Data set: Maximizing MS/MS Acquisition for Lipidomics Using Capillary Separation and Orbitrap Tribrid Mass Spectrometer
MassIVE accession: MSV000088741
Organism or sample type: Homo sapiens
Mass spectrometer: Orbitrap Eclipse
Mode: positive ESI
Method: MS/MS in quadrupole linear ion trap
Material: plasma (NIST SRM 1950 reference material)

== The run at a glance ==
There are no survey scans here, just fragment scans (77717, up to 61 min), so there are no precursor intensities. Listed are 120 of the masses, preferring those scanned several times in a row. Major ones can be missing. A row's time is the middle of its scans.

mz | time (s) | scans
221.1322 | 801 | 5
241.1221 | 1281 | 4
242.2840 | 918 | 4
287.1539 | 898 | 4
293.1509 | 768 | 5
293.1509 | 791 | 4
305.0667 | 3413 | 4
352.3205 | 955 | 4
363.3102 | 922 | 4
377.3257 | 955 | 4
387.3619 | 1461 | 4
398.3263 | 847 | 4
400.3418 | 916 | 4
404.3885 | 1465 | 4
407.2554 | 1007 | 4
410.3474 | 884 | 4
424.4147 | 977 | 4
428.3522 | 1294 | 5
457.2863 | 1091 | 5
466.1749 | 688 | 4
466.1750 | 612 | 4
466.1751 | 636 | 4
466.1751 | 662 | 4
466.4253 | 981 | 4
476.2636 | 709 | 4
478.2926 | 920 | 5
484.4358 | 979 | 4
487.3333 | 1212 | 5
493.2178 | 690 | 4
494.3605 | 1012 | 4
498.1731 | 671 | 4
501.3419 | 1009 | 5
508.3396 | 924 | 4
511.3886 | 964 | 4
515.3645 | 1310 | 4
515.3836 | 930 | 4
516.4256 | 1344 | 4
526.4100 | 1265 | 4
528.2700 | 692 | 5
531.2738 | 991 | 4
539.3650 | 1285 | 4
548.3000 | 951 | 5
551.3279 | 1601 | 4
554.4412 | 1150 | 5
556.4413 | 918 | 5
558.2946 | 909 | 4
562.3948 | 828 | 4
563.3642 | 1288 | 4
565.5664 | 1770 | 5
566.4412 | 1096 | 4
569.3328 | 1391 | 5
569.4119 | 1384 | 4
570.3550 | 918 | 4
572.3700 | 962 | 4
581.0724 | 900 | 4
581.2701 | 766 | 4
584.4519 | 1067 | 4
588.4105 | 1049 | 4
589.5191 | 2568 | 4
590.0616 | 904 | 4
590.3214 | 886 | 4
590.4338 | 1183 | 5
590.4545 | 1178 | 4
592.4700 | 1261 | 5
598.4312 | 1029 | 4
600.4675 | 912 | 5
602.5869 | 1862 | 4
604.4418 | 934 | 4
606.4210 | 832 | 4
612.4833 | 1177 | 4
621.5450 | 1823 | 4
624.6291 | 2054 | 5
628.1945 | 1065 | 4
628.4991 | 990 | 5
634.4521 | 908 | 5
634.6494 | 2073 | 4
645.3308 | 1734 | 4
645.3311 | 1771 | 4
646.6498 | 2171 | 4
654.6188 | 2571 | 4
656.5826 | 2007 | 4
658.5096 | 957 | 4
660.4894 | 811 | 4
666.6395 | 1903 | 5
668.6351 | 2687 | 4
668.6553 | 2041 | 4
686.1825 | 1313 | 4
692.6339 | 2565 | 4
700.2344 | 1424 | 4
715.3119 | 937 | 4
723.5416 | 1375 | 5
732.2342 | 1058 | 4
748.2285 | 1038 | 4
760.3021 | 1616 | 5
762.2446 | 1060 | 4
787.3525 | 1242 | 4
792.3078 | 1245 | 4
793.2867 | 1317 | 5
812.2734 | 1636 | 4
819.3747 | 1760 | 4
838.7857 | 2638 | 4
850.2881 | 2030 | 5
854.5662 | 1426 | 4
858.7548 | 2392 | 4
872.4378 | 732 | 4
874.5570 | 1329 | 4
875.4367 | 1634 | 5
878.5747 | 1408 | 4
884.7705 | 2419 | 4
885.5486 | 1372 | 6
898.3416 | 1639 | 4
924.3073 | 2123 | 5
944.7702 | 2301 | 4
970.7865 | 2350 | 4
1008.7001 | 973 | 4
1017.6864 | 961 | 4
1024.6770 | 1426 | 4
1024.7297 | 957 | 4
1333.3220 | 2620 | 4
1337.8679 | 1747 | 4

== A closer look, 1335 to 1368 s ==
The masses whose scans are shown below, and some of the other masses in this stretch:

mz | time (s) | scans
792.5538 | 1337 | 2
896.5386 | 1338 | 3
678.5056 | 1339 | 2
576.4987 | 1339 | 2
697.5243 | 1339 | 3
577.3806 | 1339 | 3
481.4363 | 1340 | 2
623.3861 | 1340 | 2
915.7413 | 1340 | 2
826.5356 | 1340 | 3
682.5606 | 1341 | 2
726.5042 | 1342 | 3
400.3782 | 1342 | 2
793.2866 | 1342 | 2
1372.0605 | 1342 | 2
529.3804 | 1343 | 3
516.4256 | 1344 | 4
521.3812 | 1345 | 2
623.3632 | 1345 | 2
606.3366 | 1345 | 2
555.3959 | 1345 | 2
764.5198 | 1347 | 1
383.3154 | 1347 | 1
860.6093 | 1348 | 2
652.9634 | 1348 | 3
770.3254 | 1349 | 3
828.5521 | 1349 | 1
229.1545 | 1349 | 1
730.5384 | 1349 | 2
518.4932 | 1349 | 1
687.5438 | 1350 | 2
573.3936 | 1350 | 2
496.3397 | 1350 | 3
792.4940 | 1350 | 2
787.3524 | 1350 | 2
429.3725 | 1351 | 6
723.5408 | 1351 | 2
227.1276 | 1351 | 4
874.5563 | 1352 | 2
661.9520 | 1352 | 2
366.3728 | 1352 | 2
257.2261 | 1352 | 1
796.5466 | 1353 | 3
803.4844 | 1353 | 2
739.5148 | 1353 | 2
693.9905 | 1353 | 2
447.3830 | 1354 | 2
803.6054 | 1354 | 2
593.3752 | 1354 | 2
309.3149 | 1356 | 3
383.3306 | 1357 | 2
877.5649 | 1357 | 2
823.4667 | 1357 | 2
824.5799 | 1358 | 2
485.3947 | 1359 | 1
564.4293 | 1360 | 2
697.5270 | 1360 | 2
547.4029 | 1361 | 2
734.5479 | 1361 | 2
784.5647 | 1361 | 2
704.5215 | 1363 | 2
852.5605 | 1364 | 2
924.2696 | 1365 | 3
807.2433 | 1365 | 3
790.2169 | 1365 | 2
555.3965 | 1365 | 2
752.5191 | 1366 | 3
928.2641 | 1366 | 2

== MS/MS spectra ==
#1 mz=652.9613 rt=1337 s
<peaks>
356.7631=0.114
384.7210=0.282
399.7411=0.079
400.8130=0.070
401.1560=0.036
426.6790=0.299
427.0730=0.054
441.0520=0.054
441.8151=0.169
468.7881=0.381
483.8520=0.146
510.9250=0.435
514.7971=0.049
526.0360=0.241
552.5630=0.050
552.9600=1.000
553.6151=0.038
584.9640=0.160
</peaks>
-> Reads as inorganic or metal-containing ion.

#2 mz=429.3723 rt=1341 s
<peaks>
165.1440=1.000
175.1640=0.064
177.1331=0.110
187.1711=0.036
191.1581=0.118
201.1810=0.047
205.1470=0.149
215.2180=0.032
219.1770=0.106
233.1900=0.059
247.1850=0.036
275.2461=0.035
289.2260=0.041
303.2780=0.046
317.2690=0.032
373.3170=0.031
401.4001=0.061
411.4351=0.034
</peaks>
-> The ion is C29H49O2+. This scan alone may not settle the call. Much of the strong signal is not assigned to this ion.

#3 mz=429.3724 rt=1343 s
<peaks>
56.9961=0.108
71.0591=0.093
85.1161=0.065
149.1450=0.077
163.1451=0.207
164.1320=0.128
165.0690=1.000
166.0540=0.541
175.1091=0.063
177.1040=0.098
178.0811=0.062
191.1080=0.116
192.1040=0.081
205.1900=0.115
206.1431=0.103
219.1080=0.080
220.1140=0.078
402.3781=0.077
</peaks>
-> Ion formula probably C29H49O2+.

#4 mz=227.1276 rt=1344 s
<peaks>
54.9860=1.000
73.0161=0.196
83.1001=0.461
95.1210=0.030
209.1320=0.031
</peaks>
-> The ion is C12H19O4+. This scan alone may not settle the call. Much of the strong signal is not assigned to this ion.

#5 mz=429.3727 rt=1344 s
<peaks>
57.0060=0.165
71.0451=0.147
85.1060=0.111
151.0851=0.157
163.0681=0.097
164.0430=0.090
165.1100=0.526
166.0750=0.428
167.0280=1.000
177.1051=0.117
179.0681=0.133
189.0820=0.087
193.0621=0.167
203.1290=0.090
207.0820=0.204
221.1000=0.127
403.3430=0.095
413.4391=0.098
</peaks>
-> Ion formula probably C29H49O2+. This scan alone may not settle the call. Much of the strong signal is not assigned to this ion.

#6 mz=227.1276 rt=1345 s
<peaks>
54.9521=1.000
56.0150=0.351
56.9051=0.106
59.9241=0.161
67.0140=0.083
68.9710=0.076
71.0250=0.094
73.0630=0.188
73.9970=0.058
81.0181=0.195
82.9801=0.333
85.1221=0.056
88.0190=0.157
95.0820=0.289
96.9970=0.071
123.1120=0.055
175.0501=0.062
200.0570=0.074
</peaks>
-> The ion is C12H19O4+. This scan alone may not settle the call. Much of the strong signal is not assigned to this ion.

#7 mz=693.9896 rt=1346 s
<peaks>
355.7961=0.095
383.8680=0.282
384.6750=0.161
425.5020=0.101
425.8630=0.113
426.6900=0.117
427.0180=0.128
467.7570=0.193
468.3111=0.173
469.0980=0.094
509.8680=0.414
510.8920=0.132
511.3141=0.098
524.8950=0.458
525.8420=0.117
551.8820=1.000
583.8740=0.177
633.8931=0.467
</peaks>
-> Reads as inorganic or metal-containing ion.

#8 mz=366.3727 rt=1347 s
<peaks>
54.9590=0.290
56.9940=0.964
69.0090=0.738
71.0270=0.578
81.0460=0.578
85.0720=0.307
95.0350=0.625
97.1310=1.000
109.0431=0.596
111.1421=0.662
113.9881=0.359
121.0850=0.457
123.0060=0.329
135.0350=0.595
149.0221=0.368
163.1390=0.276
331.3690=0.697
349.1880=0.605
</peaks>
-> The ion is C24H48NO+. This scan alone may not settle the call. Much of the strong signal is not assigned to this ion.

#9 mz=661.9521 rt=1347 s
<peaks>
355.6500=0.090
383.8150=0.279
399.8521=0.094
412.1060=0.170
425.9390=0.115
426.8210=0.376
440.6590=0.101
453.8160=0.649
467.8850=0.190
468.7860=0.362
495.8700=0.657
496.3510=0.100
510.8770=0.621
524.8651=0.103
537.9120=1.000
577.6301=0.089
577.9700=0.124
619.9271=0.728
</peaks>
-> Reads as inorganic or metal-containing ion.

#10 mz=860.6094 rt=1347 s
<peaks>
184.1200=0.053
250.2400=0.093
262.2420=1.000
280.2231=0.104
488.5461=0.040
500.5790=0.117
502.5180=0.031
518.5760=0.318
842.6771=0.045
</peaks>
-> The ion is C46H86NO13+. This scan alone may not settle the call. Much of the strong signal is not assigned to this ion.

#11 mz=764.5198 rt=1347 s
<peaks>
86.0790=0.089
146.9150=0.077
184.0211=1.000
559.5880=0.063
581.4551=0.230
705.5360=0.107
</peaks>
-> Ion formula probably C41H76NNaO8P+.
Peak assignments:
  581.4551 C38H61O4+
  184.0211 C5H7NNaO5+

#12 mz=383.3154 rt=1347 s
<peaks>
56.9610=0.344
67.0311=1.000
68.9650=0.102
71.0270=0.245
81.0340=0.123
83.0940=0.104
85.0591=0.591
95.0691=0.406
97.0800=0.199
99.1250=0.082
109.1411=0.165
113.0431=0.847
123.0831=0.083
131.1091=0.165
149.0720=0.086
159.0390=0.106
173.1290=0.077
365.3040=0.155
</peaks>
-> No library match. Formula: undetermined. Precursor loses H2O to 365.3040.

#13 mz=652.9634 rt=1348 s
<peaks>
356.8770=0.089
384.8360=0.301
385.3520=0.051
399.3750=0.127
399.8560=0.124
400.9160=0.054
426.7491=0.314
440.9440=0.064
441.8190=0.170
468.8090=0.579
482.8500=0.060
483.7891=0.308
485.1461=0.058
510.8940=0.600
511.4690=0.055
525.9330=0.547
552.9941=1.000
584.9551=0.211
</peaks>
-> Reads as inorganic or metal-containing ion.

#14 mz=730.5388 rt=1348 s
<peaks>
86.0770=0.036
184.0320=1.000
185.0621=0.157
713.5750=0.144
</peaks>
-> The ion is C40H77NO8P+. This scan alone may not settle the call.

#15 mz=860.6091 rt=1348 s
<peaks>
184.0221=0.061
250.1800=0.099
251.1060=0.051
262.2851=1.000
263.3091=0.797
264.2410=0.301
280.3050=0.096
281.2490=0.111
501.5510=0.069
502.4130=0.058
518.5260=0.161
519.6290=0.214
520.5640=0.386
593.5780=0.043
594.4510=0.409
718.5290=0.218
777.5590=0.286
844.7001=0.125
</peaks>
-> The ion is C46H86NO13+. This scan alone may not settle the call. Much of the strong signal is not assigned to this ion.

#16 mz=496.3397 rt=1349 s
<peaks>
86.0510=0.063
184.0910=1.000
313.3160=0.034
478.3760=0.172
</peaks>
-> The ion is C24H51NO7P+. This scan alone may not settle the call. Much of the strong signal is not assigned to this ion.

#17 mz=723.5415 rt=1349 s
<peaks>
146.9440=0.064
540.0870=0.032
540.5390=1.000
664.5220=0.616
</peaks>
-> A weak lead: SM 34:2;O2, C39H77N2O6P, [M+Na]+. This scan alone may not settle the call.
Peak assignments:
  146.9440 CHNaO5P+

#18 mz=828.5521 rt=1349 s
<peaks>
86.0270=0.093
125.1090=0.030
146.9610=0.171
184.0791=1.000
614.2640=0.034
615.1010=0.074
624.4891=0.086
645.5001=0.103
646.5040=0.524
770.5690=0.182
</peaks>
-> Ion formula probably C46H80NNaO8P+. This scan alone may not settle the call.

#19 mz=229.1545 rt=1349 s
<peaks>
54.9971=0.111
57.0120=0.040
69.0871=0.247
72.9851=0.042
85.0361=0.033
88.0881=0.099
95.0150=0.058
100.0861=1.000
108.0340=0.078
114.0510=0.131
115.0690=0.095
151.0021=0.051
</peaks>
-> Ion formula probably C11H21N2O3+. This scan alone may not settle the call. Much of the strong signal is not assigned to this ion.

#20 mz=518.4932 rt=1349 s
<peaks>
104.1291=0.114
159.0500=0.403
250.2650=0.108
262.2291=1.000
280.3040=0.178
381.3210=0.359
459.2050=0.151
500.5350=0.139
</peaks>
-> Ion formula probably C34H64NO2+. Much of the strong signal is not assigned to this ion.

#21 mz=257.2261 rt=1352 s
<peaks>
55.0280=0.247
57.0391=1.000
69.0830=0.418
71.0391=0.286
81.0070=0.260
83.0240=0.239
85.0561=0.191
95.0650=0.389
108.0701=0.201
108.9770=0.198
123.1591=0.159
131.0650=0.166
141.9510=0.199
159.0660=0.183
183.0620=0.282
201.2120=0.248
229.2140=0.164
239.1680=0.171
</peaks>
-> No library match. Formula: undetermined.

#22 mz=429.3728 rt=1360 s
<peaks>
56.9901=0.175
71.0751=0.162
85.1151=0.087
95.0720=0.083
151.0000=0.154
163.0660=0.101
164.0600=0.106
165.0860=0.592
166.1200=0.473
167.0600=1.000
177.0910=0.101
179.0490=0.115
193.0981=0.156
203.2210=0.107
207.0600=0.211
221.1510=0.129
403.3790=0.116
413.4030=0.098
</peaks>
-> Ion formula probably C29H49O2+. This scan alone may not settle the call. Much of the strong signal is not assigned to this ion.

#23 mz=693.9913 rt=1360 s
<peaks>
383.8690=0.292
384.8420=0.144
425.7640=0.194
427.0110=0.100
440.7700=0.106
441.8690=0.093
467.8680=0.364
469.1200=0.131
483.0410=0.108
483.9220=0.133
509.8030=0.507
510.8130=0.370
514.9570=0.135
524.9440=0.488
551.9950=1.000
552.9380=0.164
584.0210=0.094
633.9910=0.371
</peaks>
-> Reads as inorganic or metal-containing ion.

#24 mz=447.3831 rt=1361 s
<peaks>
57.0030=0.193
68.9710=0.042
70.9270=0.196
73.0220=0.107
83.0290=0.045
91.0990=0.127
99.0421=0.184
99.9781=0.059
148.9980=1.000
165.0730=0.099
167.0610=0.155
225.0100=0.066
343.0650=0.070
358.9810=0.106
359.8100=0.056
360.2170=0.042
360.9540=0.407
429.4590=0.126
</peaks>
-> Ion formula probably C29H51O3+. This ion alone may not settle the call. Much of the strong signal is not assigned to this ion.

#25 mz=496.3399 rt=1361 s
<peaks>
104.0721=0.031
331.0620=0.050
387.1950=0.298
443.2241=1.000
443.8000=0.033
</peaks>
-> Ion formula probably C24H51NO7P+. Much of the strong signal is not assigned to this ion.

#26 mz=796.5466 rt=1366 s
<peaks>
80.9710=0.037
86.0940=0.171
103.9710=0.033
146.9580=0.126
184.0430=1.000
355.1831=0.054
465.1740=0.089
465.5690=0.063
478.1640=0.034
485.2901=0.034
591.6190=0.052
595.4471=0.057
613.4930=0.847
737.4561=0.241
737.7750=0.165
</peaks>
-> A weak lead: PC 34:2;O, C42H80NO9P, [M+Na]+.
Peak assignments:
  595.4471 C35H64O5P+

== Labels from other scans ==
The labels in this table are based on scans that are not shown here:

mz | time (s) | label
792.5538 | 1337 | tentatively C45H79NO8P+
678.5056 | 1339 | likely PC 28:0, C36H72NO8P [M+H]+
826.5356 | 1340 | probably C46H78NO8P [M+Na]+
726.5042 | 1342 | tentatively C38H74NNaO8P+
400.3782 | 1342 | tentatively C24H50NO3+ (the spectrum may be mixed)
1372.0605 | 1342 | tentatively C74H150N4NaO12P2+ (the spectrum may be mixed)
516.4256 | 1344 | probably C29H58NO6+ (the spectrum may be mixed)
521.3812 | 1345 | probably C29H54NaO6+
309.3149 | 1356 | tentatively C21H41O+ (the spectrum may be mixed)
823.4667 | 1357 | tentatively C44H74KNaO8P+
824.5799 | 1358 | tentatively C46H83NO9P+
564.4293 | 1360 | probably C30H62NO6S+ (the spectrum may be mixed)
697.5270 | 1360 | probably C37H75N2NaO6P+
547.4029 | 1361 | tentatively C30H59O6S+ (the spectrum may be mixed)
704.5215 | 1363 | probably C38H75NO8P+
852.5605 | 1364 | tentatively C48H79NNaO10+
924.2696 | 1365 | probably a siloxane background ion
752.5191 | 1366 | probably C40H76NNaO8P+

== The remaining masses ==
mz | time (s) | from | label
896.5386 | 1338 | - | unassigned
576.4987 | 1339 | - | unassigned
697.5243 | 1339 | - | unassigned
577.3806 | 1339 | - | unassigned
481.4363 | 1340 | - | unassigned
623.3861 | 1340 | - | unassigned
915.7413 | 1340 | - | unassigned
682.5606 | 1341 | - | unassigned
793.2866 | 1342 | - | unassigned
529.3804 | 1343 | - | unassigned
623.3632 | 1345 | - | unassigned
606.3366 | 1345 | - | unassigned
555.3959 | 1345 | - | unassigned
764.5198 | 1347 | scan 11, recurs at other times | tentatively C41H76NNaO8P+ (perhaps background, or a peak's tail)
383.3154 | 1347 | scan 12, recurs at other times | unassigned (perhaps background, or a peak's tail)
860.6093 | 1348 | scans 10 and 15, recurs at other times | probably C46H86NO13+ (the spectrum may be mixed) (perhaps background, or a peak's tail)
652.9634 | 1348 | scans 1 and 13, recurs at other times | probably an inorganic or metal-containing ion (perhaps background, or a peak's tail)
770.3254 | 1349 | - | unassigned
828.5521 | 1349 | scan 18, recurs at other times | tentatively C46H80NNaO8P+ (perhaps background, or a peak's tail)
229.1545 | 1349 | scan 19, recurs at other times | tentatively C11H21N2O3+ (the spectrum may be mixed) (perhaps background, or a peak's tail)
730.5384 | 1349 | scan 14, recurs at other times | probably C40H77NO8P+ (perhaps background, or a peak's tail)
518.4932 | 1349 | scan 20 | tentatively C34H64NO2+ (the spectrum may be mixed)
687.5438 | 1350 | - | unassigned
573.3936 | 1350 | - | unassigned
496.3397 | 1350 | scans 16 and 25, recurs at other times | probably C24H51NO7P+ (the spectrum may be mixed) (perhaps background, or a peak's tail)
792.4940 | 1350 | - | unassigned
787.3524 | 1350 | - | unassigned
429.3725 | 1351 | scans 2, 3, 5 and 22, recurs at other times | probably C29H49O2+ (the spectrum may be mixed) (perhaps background, or a peak's tail)
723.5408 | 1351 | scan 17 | tentatively SM 34:2;O2, C39H77N2O6P [M+Na]+
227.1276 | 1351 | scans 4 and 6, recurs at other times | probably C12H19O4+ (the spectrum may be mixed) (perhaps background, or a peak's tail)
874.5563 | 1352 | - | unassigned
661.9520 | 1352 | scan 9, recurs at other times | probably an inorganic or metal-containing ion (perhaps background, or a peak's tail)
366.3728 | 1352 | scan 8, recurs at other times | probably C24H48NO+ (the spectrum may be mixed) (perhaps background, or a peak's tail)
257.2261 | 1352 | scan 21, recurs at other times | unassigned (perhaps background, or a peak's tail)
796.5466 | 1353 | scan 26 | tentatively PC 34:2;O, C42H80NO9P [M+Na]+
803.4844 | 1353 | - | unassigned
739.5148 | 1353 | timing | probably [M+K]+ of the molecule that gives 723.5408 (tentatively SM 34:2;O2)
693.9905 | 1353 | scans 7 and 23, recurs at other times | probably an inorganic or metal-containing ion (perhaps background, or a peak's tail)
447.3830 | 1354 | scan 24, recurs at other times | tentatively C29H51O3+ (the spectrum may be mixed) (perhaps background, or a peak's tail)
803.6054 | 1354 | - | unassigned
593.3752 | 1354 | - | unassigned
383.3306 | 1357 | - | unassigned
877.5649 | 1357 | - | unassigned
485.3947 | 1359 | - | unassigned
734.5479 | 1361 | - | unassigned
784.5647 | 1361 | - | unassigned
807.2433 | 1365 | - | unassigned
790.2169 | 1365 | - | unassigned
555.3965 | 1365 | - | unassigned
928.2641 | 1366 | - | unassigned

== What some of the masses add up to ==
- At 1351 s, 2 masses probably come from one molecule, tentatively SM 34:2;O2 (C39H77N2O6P): 723.5408 [M+Na]+ and 739.5148 [M+K]+.